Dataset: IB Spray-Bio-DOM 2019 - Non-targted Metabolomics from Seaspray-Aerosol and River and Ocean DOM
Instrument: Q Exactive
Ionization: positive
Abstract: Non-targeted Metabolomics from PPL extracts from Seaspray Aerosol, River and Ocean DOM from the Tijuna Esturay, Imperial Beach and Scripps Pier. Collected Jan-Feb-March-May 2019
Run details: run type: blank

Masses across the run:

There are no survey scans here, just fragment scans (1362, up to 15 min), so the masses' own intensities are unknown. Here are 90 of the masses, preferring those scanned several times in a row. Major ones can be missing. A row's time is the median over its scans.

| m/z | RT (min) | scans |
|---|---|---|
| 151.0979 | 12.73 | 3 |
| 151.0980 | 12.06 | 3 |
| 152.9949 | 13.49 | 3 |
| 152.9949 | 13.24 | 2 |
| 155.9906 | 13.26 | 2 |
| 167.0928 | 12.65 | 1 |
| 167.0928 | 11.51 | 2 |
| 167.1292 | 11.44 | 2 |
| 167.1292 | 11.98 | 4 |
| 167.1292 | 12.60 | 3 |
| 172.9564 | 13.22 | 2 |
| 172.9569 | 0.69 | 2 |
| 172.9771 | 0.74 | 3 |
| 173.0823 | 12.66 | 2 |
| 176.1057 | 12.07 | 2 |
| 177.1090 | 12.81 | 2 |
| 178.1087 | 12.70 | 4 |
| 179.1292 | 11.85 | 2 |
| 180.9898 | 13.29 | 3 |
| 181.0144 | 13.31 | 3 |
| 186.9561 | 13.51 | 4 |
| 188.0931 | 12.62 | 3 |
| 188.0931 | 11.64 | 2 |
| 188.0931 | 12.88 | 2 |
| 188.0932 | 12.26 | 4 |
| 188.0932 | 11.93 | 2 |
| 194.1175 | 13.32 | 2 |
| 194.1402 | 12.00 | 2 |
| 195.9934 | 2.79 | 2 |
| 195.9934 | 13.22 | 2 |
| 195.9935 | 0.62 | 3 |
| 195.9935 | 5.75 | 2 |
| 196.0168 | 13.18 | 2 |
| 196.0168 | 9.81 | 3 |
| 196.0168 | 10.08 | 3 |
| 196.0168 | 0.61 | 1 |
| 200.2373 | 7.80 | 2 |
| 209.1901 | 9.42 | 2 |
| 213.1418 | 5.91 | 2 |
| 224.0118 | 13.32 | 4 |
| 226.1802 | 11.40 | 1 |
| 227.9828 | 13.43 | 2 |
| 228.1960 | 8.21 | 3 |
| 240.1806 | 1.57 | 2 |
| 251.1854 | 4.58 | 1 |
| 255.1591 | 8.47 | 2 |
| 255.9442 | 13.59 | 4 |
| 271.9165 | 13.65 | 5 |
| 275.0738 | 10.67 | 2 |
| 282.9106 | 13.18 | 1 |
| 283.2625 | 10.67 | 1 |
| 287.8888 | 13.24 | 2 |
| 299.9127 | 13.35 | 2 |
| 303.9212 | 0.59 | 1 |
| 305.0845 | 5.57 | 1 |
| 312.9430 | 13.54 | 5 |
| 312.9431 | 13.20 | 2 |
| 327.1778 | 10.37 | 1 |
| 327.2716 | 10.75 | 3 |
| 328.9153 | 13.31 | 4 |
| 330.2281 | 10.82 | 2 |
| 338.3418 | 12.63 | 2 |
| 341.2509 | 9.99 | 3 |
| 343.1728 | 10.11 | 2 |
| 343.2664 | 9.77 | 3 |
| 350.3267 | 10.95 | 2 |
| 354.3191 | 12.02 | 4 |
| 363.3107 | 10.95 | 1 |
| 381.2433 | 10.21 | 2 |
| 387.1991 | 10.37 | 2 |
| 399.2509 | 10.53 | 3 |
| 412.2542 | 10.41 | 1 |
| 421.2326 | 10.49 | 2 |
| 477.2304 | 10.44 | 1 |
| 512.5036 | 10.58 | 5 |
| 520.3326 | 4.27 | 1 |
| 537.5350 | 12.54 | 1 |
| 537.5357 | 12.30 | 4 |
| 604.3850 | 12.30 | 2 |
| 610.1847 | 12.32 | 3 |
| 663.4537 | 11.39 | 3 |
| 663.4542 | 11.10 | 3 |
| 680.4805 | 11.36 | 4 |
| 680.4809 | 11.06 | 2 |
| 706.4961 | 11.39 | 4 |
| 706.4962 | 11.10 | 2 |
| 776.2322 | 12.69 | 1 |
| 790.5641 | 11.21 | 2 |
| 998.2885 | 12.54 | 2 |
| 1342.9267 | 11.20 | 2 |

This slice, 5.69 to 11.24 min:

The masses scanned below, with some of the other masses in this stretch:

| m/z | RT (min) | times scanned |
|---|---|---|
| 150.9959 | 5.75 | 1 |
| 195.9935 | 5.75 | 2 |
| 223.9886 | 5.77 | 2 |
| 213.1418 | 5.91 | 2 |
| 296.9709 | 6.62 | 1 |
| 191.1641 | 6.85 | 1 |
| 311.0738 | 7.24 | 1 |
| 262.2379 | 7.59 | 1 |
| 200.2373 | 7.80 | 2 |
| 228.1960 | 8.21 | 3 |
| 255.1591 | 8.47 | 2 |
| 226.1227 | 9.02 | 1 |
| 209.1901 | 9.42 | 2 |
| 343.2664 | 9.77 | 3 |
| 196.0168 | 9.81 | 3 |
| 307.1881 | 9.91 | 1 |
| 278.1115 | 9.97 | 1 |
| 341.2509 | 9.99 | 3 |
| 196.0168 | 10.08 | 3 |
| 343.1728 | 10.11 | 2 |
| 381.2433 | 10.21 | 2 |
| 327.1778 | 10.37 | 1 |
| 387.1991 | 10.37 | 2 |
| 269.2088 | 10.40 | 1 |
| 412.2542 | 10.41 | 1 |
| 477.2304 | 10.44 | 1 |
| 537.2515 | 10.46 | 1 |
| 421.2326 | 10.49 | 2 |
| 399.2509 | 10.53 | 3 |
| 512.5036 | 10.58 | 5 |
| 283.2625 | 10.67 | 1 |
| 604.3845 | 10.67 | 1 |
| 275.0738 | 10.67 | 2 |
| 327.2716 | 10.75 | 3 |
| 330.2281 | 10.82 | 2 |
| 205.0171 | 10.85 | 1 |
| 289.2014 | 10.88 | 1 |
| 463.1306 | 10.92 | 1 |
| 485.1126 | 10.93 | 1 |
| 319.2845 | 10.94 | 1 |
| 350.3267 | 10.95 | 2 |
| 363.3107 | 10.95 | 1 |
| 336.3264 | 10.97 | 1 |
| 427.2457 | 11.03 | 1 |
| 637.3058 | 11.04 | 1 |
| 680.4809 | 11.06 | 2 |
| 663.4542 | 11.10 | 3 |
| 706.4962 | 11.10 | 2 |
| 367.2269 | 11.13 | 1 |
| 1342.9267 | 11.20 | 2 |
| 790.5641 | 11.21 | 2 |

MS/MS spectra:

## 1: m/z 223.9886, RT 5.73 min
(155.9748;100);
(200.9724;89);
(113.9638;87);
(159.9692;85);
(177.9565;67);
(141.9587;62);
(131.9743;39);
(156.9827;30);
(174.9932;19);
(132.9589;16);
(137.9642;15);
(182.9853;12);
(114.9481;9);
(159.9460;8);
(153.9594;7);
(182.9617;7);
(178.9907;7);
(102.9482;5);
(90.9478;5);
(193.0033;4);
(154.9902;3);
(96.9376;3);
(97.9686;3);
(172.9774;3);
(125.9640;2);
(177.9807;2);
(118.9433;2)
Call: Likely inorganic or metal-containing ion. Estimated probability 0.80.

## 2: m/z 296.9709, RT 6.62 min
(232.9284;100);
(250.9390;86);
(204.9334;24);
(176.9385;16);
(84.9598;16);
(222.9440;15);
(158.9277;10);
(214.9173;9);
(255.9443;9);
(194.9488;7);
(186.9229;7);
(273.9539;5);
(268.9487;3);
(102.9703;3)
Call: Likely inorganic or metal-containing ion. Estimated probability 0.80.

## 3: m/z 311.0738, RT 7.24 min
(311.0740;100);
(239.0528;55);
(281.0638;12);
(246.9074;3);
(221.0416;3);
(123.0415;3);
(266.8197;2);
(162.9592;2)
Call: Likely formula C12H16O8 ([M+Na]+, ion C12H16NaO8+). Estimated probability 0.78.
Peak assignments: 123.0415 C5H8NaO2+; 221.0416 C9H10NaO5+ (loss of C3H6O3); 239.0528 C9H12NaO6+ (loss of C3H4O2); 281.0638 C11H14NaO7+ (loss of CH2O); 311.0740 C12H16NaO8+ precursor

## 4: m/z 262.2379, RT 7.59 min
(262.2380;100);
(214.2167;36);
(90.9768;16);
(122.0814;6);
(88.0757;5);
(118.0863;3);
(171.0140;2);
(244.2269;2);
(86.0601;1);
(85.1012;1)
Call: Ion formula probably C14H32NO3+. Estimated probability 0.69.
Possible structures for C14H32NO3 [M]+ (probability): CCCCCCCCCC[N+](O)(CCO)CCO (in silico) 14%; none of these 86%
Peak assignments: 88.0757 C4H10NO+; 118.0863 C5H12NO2+; 122.0814 C4H12NO3+; 214.2167 C13H28NO+ (loss of CH4O2); 244.2269 C14H30NO2+ (loss of H2O); 262.2380 C14H32NO3+ precursor

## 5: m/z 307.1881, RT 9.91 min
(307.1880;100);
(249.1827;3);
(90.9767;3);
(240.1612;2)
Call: Ion formula probably C16H28NaO4+. This ion alone may not settle the call.

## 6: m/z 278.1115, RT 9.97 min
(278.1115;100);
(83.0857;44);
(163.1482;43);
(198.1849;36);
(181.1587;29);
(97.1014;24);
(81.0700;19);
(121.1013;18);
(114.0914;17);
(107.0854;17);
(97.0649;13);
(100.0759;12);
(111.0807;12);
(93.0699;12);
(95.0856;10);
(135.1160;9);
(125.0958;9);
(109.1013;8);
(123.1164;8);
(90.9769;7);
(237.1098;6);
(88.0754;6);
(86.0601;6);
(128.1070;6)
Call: Likely formula C12H24BrNO ([M+H]+, ion C12H25BrNO+). Estimated probability 0.70.
Possible structures for C12H24BrNO [M+H]+ (probability): 12-bromododecanamide, NC(=O)CCCCCCCCCCCBr 37%; none of these 63%
Peak assignments: 81.0700 C6H9+; 83.0857 C6H11+; 86.0601 C4H8NO+; 88.0754 C4H10NO+; 93.0699 C7H9+; 95.0856 C7H11+; 97.0649 C6H9O+; 97.1014 C7H13+; 100.0759 C5H10NO+; 107.0854 C8H11+; 109.1013 C8H13+; 111.0807 C7H11O+; 114.0914 C6H12NO+; 121.1013 C9H13+; 123.1164 C9H15+; 125.0958 C8H13O+; 128.1070 C7H14NO+; 135.1160 C10H15+; 198.1849 C12H24NO+ (loss of HBr); 278.1115 C12H25BrNO+ precursor

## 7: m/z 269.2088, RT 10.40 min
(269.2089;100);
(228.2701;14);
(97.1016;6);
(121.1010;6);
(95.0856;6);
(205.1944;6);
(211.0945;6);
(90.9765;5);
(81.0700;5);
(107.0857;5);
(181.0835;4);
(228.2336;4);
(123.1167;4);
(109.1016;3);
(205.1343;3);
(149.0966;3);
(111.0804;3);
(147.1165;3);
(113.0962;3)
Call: Composition C14H30NaO3+; not identified further. This ion alone may not settle the call.

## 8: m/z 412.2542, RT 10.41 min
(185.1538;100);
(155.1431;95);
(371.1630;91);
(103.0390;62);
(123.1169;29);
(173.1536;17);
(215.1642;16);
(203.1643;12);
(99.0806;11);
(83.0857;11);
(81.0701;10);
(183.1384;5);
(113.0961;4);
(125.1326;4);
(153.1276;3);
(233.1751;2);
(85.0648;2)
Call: Likely formula C18H34O9 ([M+NH4]+, ion C18H38NO9+). Estimated probability 0.86.
Peak assignments: 81.0701 C6H9+; 83.0857 C6H11+; 99.0806 C6H11O+; 103.0390 C4H7O3+; 113.0961 C7H13O+; 123.1169 C9H15+; 155.1431 C10H19O+; 173.1536 C10H21O2+; 183.1384 C11H19O2+; 185.1538 C11H21O2+; 203.1643 C11H23O3+; 215.1642 C12H23O3+

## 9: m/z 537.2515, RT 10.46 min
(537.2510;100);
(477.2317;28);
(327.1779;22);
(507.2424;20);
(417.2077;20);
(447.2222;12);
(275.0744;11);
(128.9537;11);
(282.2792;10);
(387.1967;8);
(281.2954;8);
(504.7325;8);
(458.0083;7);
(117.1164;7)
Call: Neutral losses: CH2O to 507.2424, C2H4O2 to 477.2317. No formula scored well. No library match.

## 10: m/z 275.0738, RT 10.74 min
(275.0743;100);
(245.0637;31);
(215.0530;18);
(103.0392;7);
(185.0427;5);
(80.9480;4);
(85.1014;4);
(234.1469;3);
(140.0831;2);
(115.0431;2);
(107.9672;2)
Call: Ion formula probably C9H16NaO8+. Estimated probability 0.62.
Possible structures for C9H16O8 [M+Na]+ (probability): acetyloxymethoxymethoxymethoxymethoxymethyl acetate, CC(=O)OCOCOCOCOCOC(C)=O 28%; none of these 72%
Peak assignments: 85.1014 C6H13+; 103.0392 C4H7O3+; 185.0427 C6H10NaO5+ (loss of C3H6O3); 215.0530 C7H12NaO6+ (loss of C2H4O2); 245.0637 C8H14NaO7+ (loss of CH2O); 275.0743 C9H16NaO8+ precursor

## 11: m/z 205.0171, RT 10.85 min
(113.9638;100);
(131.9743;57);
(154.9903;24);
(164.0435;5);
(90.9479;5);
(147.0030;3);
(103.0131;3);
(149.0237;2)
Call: Likely inorganic or metal-containing ion. Estimated probability 0.80.

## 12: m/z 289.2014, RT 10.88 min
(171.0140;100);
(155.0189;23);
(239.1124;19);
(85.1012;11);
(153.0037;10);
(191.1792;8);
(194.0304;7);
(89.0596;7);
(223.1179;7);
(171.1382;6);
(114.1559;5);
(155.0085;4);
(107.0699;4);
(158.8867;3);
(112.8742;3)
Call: No formula scored well. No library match.

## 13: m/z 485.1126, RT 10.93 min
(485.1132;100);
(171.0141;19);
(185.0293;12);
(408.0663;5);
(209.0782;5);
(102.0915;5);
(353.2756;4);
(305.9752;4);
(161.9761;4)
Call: Ion formula probably C23H21F3N2NaO3S+. This ion alone may not settle the call. Estimated probability 0.89.
Peak assignments: 102.0915 C5H12NO+; 171.0141 C5H3F3N2Na+; 185.0293 C6H5F3N2Na+; 408.0663 C23H13F3NOS+; 485.1132 C23H21F3N2NaO3S+ precursor

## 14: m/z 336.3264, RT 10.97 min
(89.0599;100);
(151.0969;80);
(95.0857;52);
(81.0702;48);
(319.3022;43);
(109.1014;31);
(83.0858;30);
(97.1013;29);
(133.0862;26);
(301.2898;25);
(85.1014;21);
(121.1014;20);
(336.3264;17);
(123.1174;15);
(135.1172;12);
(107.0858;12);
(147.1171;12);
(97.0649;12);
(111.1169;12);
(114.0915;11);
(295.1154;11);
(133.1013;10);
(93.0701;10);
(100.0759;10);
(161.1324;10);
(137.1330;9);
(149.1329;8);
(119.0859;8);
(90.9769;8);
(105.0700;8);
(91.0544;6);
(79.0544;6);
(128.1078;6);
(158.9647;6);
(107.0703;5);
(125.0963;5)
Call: Ion formula probably C22H42NO+. Estimated probability 0.87.
Peak assignments: 79.0544 C6H7+; 81.0702 C6H9+; 83.0858 C6H11+; 85.1014 C6H13+; 91.0544 C7H7+; 93.0701 C7H9+; 95.0857 C7H11+; 97.0649 C6H9O+; 97.1013 C7H13+; 100.0759 C5H10NO+; 105.0700 C8H9+; 107.0858 C8H11+; 109.1014 C8H13+; 111.1169 C8H15+; 114.0915 C6H12NO+; 119.0859 C9H11+; 121.1014 C9H13+; 123.1174 C9H15+; 125.0963 C8H13O+; 128.1078 C7H14NO+; 133.1013 C10H13+; 135.1172 C10H15+; 137.1330 C10H17+; 147.1171 C11H15+; 149.1329 C11H17+; 161.1324 C12H17+; 301.2898 C22H37+ (loss of H2O + NH3); 336.3264 C22H42NO+ precursor

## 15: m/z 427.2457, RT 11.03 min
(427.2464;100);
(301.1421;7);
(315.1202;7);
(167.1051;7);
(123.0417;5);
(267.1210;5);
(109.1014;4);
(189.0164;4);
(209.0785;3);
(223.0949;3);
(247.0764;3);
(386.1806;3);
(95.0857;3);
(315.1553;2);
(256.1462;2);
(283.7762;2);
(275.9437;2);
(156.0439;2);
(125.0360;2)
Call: Ion formula probably C24H36NaO5+. Estimated probability 0.55.
Peak assignments: 95.0857 C7H11+; 109.1014 C8H13+; 123.0417 C5H8NaO2+; 167.1051 C8H16NaO2+; 189.0164 C8H6NaO4+; 209.0785 C9H14NaO4+; 223.0949 C10H16NaO4+; 256.1462 C17H20O2+•; 267.1210 C12H20NaO5+; 301.1421 C16H22NaO4+; 315.1202 C16H20NaO5+; 427.2464 C24H36NaO5+ precursor

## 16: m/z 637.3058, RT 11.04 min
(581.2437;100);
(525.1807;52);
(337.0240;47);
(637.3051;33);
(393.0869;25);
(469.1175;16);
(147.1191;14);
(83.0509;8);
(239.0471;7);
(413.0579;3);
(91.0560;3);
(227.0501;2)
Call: Tentatively CC(C)(C)c1ccc(OP2(=O)OCC3(CO2)COP(=O)(Oc2ccc(C(C)(C)C)cc2C(C)(C)C)OC3)c(C(C)(C)C)c1 (C33H50O8P2, [M+H]+). Estimated probability 0.65. Likely class: Organic phosphoric acids and derivatives.
Possible structures for C33H50O8P2 [M+H]+ (probability): CC(C)(C)c1ccc(OP2(=O)OCC3(CO2)COP(=O)(Oc2ccc(C(C)(C)C)cc2C(C)(C)C)OC3)c(C(C)(C)C)c1 65%; none of these 35%
Peak assignments: 239.0471 C11H12O4P+; 337.0240 C11H15O8P2+; 393.0869 C15H23O8P2+; 469.1175 C21H27O8P2+; 525.1807 C25H35O8P2+; 581.2437 C29H43O8P2+ (loss of C4H8); 637.3051 C33H51O8P2+ precursor

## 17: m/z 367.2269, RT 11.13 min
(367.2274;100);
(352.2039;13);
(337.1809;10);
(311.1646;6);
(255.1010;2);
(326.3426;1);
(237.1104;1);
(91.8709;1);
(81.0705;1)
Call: Composition C24H31O3+; not identified further. This scan alone may not settle the call. Estimated probability 0.95.
Peak assignments: 81.0705 C6H9+; 255.1010 C16H15O3+; 311.1646 C20H23O3+ (loss of C4H8); 337.1809 C22H25O3+ (loss of C2H6); 352.2039 C23H28O3+•; 367.2274 C24H31O3+ precursor

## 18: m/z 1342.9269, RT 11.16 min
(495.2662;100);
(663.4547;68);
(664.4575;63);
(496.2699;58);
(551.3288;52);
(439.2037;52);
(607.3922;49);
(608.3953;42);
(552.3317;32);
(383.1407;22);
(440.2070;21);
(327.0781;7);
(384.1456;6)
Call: Composition C84H130NO8P2+; not identified further. This ion alone may not settle the call. Much of the strong signal is not assigned to this ion.

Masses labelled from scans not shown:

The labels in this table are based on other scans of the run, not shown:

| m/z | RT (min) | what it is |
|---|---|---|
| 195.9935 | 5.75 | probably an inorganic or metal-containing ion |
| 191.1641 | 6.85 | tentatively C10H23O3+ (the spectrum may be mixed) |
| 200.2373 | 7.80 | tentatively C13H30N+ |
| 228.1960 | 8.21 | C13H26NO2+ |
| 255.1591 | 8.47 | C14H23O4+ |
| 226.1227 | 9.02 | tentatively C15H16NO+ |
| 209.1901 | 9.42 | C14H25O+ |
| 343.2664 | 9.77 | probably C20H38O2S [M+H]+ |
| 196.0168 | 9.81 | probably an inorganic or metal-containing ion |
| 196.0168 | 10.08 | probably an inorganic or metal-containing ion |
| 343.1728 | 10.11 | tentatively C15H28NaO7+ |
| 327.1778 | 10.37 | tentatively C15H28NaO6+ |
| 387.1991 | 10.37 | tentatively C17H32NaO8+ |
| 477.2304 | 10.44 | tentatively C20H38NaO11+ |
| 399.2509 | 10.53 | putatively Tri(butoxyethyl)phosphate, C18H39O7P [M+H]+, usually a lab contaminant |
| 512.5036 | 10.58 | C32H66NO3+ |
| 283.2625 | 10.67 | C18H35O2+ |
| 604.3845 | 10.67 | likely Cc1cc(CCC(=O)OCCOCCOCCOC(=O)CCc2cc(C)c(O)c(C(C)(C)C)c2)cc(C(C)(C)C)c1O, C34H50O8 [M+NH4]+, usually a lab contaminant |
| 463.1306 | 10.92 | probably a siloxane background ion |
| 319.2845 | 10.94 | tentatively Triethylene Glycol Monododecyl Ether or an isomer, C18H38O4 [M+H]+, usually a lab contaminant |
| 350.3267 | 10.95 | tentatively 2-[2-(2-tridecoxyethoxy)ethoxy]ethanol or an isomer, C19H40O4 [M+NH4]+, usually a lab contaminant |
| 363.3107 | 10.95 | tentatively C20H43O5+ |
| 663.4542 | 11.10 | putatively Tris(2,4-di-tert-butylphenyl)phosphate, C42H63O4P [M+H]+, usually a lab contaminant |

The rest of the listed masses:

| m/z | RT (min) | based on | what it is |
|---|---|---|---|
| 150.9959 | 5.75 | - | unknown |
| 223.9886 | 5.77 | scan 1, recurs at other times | probably an inorganic or metal-containing ion (perhaps background, or a peak's tail) |
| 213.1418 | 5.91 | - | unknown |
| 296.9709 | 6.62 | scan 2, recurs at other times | probably an inorganic or metal-containing ion (perhaps background, or a peak's tail) |
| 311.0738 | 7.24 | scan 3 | probably C12H16O8 [M+Na]+ |
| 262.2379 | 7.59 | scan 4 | tentatively C14H32NO3+ |
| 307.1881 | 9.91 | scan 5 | tentatively C16H28NaO4+ |
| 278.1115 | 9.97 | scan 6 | probably C12H24BrNO [M+H]+ |
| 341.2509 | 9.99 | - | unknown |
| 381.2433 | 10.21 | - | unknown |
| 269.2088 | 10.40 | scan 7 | probably C14H30NaO3+ |
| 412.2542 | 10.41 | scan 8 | probably C18H34O9 [M+NH4]+ |
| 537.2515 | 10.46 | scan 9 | unknown |
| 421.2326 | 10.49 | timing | probably [M+Na]+ of the molecule that gives 399.2509 (putatively Tri(butoxyethyl)phosphate), usually a lab contaminant |
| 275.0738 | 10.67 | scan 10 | tentatively C9H16NaO8+ |
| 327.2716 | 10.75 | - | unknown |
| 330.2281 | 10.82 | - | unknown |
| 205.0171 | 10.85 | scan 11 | probably an inorganic or metal-containing ion |
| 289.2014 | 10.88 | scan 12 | unknown |
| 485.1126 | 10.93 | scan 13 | tentatively C23H21F3N2NaO3S+ |
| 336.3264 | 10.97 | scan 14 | tentatively C22H42NO+ |
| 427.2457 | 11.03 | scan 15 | tentatively C24H36NaO5+ |
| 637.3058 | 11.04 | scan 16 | tentatively CC(C)(C)c1ccc(OP2(=O)OCC3(CO2)COP(=O)(Oc2ccc(C(C)(C)C)cc2C(C)(C)C)OC3)c(C(C)(C)C)c1, C33H50O8P2 [M+H]+, usually a lab contaminant |
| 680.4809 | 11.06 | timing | probably [M+NH4]+ of the molecule that gives 663.4542 (putatively Tris(2,4-di-tert-butylphenyl)phosphate), usually a lab contaminant |
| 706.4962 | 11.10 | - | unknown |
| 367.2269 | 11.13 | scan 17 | probably C24H31O3+ |
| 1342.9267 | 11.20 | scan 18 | probably C84H130NO8P2+ (the spectrum may be mixed) |
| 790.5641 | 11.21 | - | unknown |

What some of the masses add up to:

- At 10.53 min, 2 masses probably come from one molecule, putatively Tri(butoxyethyl)phosphate (C18H39O7P), usually a lab contaminant: 399.2509 [M+H]+ and 421.2326 [M+Na]+.
- At 11.10 min, 2 masses probably come from one molecule, putatively Tris(2,4-di-tert-butylphenyl)phosphate (C42H63O4P), usually a lab contaminant: 663.4542 [M+H]+ and 680.4809 [M+NH4]+.